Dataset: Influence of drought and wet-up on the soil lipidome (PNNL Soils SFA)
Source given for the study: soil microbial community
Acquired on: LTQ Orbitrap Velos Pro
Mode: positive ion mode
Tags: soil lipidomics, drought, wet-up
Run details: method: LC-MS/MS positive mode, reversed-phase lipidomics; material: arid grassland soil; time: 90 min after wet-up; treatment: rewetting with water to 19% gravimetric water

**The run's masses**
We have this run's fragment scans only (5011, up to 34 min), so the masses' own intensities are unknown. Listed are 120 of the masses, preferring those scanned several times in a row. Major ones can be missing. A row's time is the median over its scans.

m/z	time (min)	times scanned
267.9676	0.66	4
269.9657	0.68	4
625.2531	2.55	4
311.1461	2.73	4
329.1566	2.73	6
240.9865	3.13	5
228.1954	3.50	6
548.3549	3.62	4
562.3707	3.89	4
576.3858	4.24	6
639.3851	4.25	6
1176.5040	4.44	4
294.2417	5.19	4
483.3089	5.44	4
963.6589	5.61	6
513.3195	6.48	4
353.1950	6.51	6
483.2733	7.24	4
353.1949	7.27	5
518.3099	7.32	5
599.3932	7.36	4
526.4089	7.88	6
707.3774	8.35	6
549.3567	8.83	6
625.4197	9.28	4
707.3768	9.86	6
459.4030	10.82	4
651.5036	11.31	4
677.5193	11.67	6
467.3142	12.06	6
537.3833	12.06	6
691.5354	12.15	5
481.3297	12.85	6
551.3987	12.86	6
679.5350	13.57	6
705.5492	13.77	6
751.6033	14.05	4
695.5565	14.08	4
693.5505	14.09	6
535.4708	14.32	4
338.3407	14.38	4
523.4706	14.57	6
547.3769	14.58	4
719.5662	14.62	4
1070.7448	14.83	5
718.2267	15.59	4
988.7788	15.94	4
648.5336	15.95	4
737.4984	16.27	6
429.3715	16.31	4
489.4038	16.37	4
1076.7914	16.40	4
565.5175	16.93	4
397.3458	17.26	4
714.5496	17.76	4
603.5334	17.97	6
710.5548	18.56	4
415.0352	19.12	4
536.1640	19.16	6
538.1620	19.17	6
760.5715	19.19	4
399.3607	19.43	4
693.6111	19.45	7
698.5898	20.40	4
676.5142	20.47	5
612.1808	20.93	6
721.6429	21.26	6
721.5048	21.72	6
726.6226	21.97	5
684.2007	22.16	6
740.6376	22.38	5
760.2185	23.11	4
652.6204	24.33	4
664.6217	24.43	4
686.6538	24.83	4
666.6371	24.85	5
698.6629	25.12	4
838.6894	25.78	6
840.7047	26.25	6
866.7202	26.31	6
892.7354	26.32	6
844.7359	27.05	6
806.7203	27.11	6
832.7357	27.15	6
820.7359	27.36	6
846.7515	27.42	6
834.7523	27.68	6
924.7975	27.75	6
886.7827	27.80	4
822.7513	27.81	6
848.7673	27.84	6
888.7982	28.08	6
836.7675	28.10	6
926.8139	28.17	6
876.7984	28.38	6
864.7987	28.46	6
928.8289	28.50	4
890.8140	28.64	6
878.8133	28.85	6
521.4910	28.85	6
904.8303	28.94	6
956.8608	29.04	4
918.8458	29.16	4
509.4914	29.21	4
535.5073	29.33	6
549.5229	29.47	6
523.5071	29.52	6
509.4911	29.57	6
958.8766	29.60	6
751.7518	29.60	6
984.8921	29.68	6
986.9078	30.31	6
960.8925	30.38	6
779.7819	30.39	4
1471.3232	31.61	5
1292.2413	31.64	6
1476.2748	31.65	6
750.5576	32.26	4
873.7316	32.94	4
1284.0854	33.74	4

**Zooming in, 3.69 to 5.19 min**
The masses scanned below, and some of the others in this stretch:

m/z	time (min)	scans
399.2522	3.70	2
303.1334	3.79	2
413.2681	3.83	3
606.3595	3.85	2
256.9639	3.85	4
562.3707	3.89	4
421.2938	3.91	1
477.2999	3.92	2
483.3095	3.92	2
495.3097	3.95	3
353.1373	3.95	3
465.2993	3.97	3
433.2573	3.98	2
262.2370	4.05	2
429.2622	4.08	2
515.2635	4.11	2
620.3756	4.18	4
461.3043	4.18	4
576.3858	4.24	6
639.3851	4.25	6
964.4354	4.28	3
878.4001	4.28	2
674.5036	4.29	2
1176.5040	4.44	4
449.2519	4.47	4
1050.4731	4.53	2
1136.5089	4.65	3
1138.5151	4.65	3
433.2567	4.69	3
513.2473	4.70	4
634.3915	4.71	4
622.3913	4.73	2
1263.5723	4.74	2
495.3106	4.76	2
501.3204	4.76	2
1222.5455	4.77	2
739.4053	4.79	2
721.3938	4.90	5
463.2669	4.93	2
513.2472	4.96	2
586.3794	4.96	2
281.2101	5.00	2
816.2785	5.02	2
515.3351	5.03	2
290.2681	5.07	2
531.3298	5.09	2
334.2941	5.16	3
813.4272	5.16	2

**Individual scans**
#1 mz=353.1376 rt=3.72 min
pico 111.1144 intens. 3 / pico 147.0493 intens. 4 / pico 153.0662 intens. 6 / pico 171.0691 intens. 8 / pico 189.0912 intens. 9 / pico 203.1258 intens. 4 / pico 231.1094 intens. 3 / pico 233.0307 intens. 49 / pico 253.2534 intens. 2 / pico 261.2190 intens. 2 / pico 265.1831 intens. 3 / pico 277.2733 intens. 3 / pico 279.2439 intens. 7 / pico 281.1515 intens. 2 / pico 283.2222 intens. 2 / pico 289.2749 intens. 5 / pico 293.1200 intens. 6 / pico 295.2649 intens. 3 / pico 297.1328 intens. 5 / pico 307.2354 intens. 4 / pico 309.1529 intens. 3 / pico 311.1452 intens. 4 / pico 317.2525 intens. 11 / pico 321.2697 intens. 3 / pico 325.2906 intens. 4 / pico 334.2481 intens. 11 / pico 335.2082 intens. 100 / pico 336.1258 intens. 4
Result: Ion formula C21H21O5+; adduct and structure open. This scan alone may not settle the call. Some main peaks are unassigned, so the spectrum may be mixed.

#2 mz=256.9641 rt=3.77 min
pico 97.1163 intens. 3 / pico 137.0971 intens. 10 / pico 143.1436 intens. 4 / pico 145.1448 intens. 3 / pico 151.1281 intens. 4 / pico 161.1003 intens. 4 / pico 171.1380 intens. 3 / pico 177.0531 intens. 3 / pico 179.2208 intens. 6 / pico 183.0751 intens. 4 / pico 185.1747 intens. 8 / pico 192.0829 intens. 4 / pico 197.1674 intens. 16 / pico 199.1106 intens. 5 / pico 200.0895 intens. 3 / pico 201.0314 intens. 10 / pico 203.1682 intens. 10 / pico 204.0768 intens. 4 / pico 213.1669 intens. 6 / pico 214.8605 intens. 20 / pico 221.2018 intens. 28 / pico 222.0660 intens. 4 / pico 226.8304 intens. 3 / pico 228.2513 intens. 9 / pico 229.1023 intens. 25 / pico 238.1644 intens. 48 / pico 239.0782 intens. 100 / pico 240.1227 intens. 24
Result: Likely inorganic or metal-containing ion. This scan alone may not settle the call.

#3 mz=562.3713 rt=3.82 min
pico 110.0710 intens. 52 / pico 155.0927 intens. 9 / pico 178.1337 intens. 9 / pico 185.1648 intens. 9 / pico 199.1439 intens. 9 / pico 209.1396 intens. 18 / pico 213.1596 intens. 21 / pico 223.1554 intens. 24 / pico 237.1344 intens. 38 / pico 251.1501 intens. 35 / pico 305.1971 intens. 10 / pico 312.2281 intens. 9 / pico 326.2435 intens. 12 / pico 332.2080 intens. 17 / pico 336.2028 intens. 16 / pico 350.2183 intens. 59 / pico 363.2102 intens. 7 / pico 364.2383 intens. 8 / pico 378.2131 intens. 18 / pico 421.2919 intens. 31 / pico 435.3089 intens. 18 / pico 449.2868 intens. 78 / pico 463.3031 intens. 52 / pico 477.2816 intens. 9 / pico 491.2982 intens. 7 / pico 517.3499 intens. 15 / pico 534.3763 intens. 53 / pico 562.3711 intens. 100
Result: Ion C28H48N7O5+, likely [M+H]+ of C28H47N7O5; structure open. Likely class: Carboxylic acids and derivatives.
Peaks:
- 110.0710: C5H8N3+
- 155.0927: C6H11N4O+
- 178.1337: C10H16N3+
- 185.1648: C10H21N2O+
- 199.1439: C10H19N2O2+
- 209.1396: C10H17N4O+
- 213.1596: C11H21N2O2+
- 223.1554: C11H19N4O+
- 237.1344: C11H17N4O2+
- 251.1501: C12H19N4O2+
- 305.1971: C16H25N4O2+
- 312.2281: C16H30N3O3+
- 326.2435: C17H32N3O3+
- 332.2080: C17H26N5O2+
- 336.2028: C16H26N5O3+
- 350.2183: C17H28N5O3+
- 378.2131: C18H28N5O4+
- 449.2868: C22H37N6O4+
- 477.2816: C23H37N6O5+ (loss of C5H11N)
- 517.3499: C27H45N6O4+ (loss of CH3NO)
- 534.3763: C27H48N7O4+ (loss of CO)
- 562.3711: precursor

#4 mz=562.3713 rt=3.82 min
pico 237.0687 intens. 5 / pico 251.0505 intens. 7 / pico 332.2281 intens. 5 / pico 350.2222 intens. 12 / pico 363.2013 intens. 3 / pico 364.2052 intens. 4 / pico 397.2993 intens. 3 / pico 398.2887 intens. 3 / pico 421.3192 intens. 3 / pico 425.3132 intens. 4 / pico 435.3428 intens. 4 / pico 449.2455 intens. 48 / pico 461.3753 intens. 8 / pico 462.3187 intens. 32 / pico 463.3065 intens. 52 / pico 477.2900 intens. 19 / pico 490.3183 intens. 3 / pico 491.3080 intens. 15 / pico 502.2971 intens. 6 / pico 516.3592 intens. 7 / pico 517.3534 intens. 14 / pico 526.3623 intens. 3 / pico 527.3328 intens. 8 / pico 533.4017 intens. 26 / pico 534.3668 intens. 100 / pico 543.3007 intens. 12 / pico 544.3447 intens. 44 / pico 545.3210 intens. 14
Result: Best ion formula, uncertain: C28H48N7O5+. This scan alone may not settle the call.

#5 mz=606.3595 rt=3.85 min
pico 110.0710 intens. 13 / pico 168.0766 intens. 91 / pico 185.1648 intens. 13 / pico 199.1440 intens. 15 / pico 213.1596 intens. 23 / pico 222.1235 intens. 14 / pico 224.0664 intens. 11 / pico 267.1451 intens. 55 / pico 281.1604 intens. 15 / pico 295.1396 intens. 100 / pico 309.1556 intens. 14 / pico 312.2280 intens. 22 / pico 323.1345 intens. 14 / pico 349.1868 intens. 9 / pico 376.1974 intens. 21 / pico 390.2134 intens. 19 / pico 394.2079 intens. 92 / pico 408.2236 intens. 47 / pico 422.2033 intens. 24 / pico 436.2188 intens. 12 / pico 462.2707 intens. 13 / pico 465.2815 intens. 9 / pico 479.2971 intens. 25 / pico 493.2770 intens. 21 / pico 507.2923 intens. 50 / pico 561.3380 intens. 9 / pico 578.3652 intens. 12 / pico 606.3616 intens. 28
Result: Precursor loses CO to 578.3652. By mass alone: 110.0710 C5H8N3+.

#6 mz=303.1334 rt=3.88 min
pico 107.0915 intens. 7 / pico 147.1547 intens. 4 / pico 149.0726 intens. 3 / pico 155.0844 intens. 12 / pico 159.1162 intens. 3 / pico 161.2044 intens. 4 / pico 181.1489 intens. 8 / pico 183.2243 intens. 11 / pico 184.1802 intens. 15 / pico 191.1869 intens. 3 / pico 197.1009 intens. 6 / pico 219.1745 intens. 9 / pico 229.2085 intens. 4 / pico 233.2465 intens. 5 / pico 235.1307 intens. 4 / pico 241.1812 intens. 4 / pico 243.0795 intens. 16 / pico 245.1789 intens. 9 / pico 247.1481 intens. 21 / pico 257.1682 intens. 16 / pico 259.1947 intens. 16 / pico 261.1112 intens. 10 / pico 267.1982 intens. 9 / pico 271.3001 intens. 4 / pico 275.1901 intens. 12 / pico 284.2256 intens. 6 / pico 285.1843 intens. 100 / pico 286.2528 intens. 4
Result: Best ion formula, uncertain: C16H19N2O4+. This scan alone may not settle the call. Some main peaks are unassigned, so the spectrum may be mixed.

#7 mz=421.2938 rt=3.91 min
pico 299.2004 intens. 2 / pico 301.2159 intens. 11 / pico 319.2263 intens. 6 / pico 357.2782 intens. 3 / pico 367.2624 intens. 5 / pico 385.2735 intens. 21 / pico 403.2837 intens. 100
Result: Ion formula C25H41O5+; adduct and structure open.
Peaks:
- 301.2159: C20H29O2+
- 319.2263: C20H31O3+
- 367.2624: C25H35O2+ (loss of 3 H2O)
- 385.2735: C25H37O3+ (loss of 2 H2O)
- 403.2837: C25H39O4+ (loss of H2O)

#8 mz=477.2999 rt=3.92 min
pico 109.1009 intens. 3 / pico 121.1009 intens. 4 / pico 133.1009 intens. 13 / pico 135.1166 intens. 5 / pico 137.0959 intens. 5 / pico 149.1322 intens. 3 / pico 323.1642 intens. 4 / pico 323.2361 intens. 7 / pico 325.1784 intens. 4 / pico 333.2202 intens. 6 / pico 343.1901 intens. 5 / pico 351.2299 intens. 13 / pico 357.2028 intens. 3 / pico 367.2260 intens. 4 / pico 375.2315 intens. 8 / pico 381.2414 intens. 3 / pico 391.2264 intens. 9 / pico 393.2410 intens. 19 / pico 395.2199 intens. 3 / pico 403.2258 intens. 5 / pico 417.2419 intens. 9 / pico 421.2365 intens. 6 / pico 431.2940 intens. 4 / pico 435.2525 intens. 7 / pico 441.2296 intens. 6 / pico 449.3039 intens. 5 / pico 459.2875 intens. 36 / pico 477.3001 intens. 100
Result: Best ion formula, uncertain: C31H41O4+. Possibly formed in the source.
Peaks:
- 109.1009: C8H13+
- 121.1009: C9H13+
- 133.1009: C10H13+
- 135.1166: C10H15+
- 137.0959: C9H13O+
- 149.1322: C11H17+
- 323.1642: C21H23O3+
- 323.2361: C23H31O+
- 325.1784: C21H25O3+
- 333.2202: C24H29O+
- 343.1901: C21H27O4+
- 351.2299: C24H31O2+
- 367.2260: C24H31O3+
- 375.2315: C26H31O2+
- 381.2414: C25H33O3+ (loss of C6H8O)
- 391.2264: C26H31O3+ (loss of C5H10O)
- 393.2410: C26H33O3+ (loss of C5H8O)
- 395.2199: C25H31O4+ (loss of C6H10)
- 403.2258: C27H31O3+ (loss of C4H10O)
- 417.2419: C28H33O3+ (loss of C3H8O)
- 421.2365: C27H33O4+ (loss of C4H8)
- 431.2940: C30H39O2+ (loss of CH2O2)
- 435.2525: C28H35O4+ (loss of C3H6)
- 449.3039: C30H41O3+ (loss of CO)
- 459.2875: C31H39O3+ (loss of H2O)
- 477.3001: precursor

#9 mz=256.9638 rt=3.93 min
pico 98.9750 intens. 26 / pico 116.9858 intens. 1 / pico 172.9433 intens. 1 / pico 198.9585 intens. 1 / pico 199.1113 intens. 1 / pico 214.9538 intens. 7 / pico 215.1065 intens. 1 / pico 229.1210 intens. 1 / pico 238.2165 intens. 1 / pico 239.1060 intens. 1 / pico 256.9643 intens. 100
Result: Likely inorganic or metal-containing ion.

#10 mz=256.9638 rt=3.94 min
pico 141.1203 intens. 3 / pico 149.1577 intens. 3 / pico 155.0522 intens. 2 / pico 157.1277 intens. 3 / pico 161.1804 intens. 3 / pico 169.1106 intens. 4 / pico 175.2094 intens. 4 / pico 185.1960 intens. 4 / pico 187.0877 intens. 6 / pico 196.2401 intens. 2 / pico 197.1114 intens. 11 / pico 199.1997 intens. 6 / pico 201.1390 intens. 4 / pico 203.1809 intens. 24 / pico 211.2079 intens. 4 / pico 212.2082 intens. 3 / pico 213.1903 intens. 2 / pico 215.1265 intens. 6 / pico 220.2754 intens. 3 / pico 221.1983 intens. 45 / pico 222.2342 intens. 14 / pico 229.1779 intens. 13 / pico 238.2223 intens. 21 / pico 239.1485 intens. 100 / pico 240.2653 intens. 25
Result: Likely inorganic or metal-containing ion. This scan alone may not settle the call.

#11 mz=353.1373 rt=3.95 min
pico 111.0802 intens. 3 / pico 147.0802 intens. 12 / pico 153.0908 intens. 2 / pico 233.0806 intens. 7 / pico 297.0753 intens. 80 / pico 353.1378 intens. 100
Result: Ion formula C21H21O5+; adduct and structure open.
Peaks:
- 147.0802: C10H11O+
- 233.0806: C13H13O4+
- 297.0753: C17H13O5+ (loss of C4H8)
- 353.1378: precursor

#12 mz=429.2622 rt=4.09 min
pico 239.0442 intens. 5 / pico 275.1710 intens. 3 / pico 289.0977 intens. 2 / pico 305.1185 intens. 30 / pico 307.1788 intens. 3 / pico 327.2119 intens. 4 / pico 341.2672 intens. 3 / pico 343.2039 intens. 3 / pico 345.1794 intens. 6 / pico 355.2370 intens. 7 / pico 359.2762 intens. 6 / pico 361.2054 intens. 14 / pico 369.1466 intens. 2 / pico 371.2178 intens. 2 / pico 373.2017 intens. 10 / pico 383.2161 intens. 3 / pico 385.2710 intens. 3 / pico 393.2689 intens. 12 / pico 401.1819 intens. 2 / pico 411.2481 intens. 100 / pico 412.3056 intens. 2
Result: Best ion formula, uncertain: C26H37O5+.

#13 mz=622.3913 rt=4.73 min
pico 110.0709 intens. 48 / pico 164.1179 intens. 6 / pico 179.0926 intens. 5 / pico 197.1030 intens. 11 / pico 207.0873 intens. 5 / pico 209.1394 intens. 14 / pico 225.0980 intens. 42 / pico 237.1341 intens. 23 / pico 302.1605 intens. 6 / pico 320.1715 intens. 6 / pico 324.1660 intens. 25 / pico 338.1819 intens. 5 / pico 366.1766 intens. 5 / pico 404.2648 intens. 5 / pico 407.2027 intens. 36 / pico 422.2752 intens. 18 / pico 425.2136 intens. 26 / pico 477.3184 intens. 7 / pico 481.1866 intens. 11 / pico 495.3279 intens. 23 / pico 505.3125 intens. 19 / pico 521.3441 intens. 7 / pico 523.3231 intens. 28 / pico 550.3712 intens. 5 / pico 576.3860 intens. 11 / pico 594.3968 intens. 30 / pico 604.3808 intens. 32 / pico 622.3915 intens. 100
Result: Ion C30H52N7O7+, likely [M+H]+ of C30H51N7O7; structure open. Likely class: Carboxylic acids and derivatives.
Peaks:
- 110.0709: C5H8N3+
- 164.1179: C9H14N3+
- 179.0926: C8H11N4O+
- 197.1030: C8H13N4O2+
- 207.0873: C9H11N4O2+
- 209.1394: C10H17N4O+
- 225.0980: C9H13N4O3+
- 237.1341: C11H17N4O2+
- 302.1605: C15H20N5O2+
- 320.1715: C15H22N5O3+
- 324.1660: C14H22N5O4+
- 338.1819: C15H24N5O4+
- 366.1766: C16H24N5O5+
- 407.2027: C18H27N6O5+
- 422.2752: C21H36N5O4+
- 425.2136: C18H29N6O6+
- 495.3279: C24H43N6O5+
- 521.3441: C26H45N6O5+
- 523.3231: C25H43N6O6+ (loss of C5H9NO)
- 576.3860: C29H50N7O5+ (loss of CH2O2)
- 594.3968: C29H52N7O6+ (loss of CO)
- 604.3808: C30H50N7O6+ (loss of H2O)
- 622.3915: precursor

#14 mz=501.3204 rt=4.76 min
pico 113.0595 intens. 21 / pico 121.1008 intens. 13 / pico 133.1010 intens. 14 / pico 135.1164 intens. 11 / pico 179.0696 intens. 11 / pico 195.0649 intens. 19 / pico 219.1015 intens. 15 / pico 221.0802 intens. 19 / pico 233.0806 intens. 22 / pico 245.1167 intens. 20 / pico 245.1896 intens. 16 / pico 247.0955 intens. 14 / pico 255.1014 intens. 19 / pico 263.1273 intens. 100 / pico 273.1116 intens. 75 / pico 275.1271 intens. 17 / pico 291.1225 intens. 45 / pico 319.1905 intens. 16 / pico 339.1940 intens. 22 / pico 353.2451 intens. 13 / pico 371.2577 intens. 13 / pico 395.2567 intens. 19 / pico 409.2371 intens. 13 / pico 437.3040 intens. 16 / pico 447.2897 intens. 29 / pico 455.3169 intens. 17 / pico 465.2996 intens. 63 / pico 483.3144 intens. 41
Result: Ion C30H45O6+, likely [M+H]+ of C30H44O6; structure open.
Peaks:
- 113.0595: C6H9O2+
- 121.1008: C9H13+
- 133.1010: C10H13+
- 135.1164: C10H15+
- 179.0696: C10H11O3+
- 195.0649: C10H11O4+
- 219.1015: C13H15O3+
- 221.0802: C12H13O4+
- 233.0806: C13H13O4+
- 245.1167: C15H17O3+
- 245.1896: C17H25O+
- 247.0955: C14H15O4+
- 255.1014: C16H15O3+
- 263.1273: C15H19O4+
- 273.1116: C16H17O4+
- 275.1271: C16H19O4+
- 291.1225: C16H19O5+
- 319.1905: C19H27O4+
- 339.1940: C22H27O3+
- 353.2451: C24H33O2+
- 371.2577: C24H35O3+
- 395.2567: C26H35O3+
- 437.3040: C29H41O3+ (loss of CH2O2 + H2O)
- 447.2897: C30H39O3+ (loss of 3 H2O)
- 465.2996: C30H41O4+ (loss of 2 H2O)

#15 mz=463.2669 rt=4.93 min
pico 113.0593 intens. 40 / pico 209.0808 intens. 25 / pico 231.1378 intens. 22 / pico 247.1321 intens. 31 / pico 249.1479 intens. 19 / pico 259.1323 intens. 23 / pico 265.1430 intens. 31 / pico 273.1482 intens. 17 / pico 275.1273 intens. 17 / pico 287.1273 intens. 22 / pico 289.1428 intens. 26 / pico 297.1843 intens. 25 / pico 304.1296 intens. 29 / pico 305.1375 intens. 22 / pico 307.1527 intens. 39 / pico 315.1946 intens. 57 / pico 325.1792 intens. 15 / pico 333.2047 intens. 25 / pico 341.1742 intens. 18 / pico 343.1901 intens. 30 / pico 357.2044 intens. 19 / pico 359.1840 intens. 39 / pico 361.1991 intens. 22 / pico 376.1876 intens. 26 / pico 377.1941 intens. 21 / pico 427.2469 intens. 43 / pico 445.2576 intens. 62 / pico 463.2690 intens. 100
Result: Ion formula C26H39O7+; adduct and structure open.
Peaks:
- 113.0593: C6H9O2+
- 209.0808: C11H13O4+
- 231.1378: C15H19O2+
- 247.1321: C15H19O3+
- 249.1479: C15H21O3+
- 259.1323: C16H19O3+
- 265.1430: C15H21O4+
- 273.1482: C17H21O3+
- 275.1273: C16H19O4+
- 287.1273: C17H19O4+
- 289.1428: C17H21O4+
- 297.1843: C20H25O2+
- 304.1296: C17H20O5+•
- 305.1375: C17H21O5+
- 307.1527: C17H23O5+
- 315.1946: C20H27O3+
- 333.2047: C20H29O4+
- 343.1901: C21H27O4+
- 357.2044: C22H29O4+
- 359.1840: C21H27O5+
- 361.1991: C21H29O5+
- 376.1876: C21H28O6+•
- 377.1941: C21H29O6+ (loss of C5H10O)
- 427.2469: C26H35O5+ (loss of 2 H2O)
- 445.2576: C26H37O6+ (loss of H2O)
- 463.2690: precursor

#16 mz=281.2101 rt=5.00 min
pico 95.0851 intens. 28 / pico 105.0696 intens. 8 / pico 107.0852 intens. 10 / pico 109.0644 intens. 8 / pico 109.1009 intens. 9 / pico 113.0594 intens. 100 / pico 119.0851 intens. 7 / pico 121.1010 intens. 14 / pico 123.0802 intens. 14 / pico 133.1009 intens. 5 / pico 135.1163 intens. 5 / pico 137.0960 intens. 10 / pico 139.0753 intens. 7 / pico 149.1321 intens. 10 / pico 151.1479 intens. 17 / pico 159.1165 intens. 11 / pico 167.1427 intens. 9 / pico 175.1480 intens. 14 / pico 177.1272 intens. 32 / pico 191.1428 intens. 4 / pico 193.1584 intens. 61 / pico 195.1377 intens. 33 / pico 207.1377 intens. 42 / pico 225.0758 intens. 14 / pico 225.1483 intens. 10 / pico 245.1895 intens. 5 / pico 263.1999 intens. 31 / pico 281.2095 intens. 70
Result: Ion formula C17H29O3+; adduct and structure open.
Peaks:
- 95.0851: C7H11+
- 105.0696: C8H9+
- 107.0852: C8H11+
- 109.0644: C7H9O+
- 109.1009: C8H13+
- 113.0594: C6H9O2+
- 119.0851: C9H11+
- 121.1010: C9H13+
- 123.0802: C8H11O+
- 133.1009: C10H13+
- 135.1163: C10H15+
- 137.0960: C9H13O+
- 139.0753: C8H11O2+
- 149.1321: C11H17+
- 151.1479: C11H19+
- 167.1427: C11H19O+
- 175.1480: C13H19+
- 177.1272: C12H17O+
- 191.1428: C13H19O+ (loss of C4H10O2)
- 193.1584: C13H21O+ (loss of C4H8O2)
- 195.1377: C12H19O2+ (loss of C5H10O)
- 207.1377: C13H19O2+ (loss of C4H10O)
- 225.1483: C13H21O3+ (loss of C4H8)
- 245.1895: C17H25O+ (loss of 2 H2O)
- 263.1999: C17H27O2+ (loss of H2O)
- 281.2095: precursor

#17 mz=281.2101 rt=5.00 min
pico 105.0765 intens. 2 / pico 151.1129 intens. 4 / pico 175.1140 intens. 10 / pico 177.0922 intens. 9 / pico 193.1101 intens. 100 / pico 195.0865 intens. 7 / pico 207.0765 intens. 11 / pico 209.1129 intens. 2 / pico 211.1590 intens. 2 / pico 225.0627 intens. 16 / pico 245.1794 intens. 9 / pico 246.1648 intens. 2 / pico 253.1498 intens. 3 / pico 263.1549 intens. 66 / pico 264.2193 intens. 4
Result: Ion formula C17H29O3+; adduct and structure open. This scan alone may not settle the call. Some main peaks are unassigned, so the spectrum may be mixed.

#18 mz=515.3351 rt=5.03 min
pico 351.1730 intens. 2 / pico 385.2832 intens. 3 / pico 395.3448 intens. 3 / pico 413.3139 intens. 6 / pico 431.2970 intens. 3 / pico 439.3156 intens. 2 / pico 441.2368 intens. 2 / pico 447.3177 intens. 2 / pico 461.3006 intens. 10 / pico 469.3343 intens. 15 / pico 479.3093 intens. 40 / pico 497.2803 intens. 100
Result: Ion formula C31H47O6+; adduct and structure open. This scan alone may not settle the call. Some main peaks are unassigned, so the spectrum may be mixed.

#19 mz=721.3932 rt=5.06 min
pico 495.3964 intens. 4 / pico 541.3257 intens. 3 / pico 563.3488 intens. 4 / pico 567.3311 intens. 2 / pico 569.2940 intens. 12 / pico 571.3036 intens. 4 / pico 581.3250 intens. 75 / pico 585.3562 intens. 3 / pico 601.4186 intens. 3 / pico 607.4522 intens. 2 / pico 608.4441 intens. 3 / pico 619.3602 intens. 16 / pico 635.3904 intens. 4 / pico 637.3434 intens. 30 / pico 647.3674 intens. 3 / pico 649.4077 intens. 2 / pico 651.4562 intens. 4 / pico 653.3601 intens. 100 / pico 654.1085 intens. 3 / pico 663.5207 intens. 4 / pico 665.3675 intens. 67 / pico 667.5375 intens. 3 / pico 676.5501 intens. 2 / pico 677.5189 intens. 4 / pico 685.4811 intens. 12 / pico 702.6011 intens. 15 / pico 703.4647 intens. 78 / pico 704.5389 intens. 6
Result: Best ion formula, uncertain: C43H53N4O6+.

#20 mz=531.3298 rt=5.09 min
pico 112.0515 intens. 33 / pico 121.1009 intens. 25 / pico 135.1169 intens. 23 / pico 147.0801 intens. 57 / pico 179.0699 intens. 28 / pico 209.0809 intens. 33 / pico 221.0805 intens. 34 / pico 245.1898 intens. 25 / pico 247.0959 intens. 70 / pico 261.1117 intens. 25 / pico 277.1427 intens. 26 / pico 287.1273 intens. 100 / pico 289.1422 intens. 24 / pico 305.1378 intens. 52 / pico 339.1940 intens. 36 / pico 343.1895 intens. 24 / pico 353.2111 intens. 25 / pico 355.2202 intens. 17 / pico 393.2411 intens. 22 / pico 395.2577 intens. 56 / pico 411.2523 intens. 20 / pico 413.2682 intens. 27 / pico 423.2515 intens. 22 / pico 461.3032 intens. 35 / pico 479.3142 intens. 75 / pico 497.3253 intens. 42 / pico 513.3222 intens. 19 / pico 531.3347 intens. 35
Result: Best ion formula, uncertain: C31H47O7+.
Peaks:
- 121.1009: C9H13+
- 135.1169: C10H15+
- 147.0801: C10H11O+
- 179.0699: C10H11O3+
- 209.0809: C11H13O4+
- 221.0805: C12H13O4+
- 245.1898: C17H25O+
- 247.0959: C14H15O4+
- 261.1117: C15H17O4+
- 277.1427: C16H21O4+
- 287.1273: C17H19O4+
- 289.1422: C17H21O4+
- 305.1378: C17H21O5+
- 339.1940: C22H27O3+
- 343.1895: C21H27O4+
- 353.2111: C23H29O3+
- 395.2577: C26H35O3+
- 411.2523: C26H35O4+
- 413.2682: C26H37O4+
- 531.3347: precursor

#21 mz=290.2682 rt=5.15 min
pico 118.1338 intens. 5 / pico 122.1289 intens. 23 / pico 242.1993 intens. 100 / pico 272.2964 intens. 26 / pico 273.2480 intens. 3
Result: Best ion formula, uncertain: C16H36NO3+. This scan alone may not settle the call. Some main peaks are unassigned, so the spectrum may be mixed.

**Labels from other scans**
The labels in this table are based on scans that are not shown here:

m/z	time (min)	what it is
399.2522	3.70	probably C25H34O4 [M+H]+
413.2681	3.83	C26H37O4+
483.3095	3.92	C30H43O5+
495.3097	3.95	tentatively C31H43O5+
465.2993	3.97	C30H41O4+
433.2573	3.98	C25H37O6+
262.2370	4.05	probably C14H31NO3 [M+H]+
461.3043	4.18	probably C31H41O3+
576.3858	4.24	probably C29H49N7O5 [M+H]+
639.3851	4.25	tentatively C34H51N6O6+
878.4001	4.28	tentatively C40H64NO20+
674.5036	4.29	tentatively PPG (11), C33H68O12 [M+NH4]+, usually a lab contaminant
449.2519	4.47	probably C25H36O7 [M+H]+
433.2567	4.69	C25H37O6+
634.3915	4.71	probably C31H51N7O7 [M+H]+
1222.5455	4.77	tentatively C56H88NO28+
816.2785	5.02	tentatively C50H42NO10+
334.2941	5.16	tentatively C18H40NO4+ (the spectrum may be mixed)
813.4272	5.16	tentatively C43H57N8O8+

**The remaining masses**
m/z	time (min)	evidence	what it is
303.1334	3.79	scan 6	tentatively C16H19N2O4+ (the spectrum may be mixed)
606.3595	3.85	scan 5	not assigned
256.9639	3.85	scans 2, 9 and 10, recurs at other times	probably an inorganic or metal-containing ion (perhaps background, or a peak's tail)
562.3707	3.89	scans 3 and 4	probably C28H47N7O5 [M+H]+
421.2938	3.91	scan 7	C25H41O5+
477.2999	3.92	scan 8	tentatively C31H41O4+
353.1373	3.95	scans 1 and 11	probably C21H21O5+ (the spectrum may be mixed)
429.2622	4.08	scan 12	tentatively C26H37O5+
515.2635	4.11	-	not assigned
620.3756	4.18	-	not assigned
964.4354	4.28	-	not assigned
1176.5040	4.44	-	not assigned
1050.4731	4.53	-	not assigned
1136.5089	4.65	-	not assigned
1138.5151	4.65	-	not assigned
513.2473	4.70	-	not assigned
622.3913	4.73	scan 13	probably C30H51N7O7 [M+H]+
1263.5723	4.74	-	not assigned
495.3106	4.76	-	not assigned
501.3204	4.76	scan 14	probably C30H44O6 [M+H]+
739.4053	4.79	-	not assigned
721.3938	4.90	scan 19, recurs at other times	tentatively C43H53N4O6+ (perhaps background, or a peak's tail)
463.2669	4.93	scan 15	C26H39O7+
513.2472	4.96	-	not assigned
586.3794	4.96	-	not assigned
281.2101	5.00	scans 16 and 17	C17H29O3+
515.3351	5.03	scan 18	probably C31H47O6+ (the spectrum may be mixed)
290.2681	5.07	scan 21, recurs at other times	tentatively C16H36NO3+ (the spectrum may be mixed) (perhaps background, or a peak's tail)
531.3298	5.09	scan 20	tentatively C31H47O7+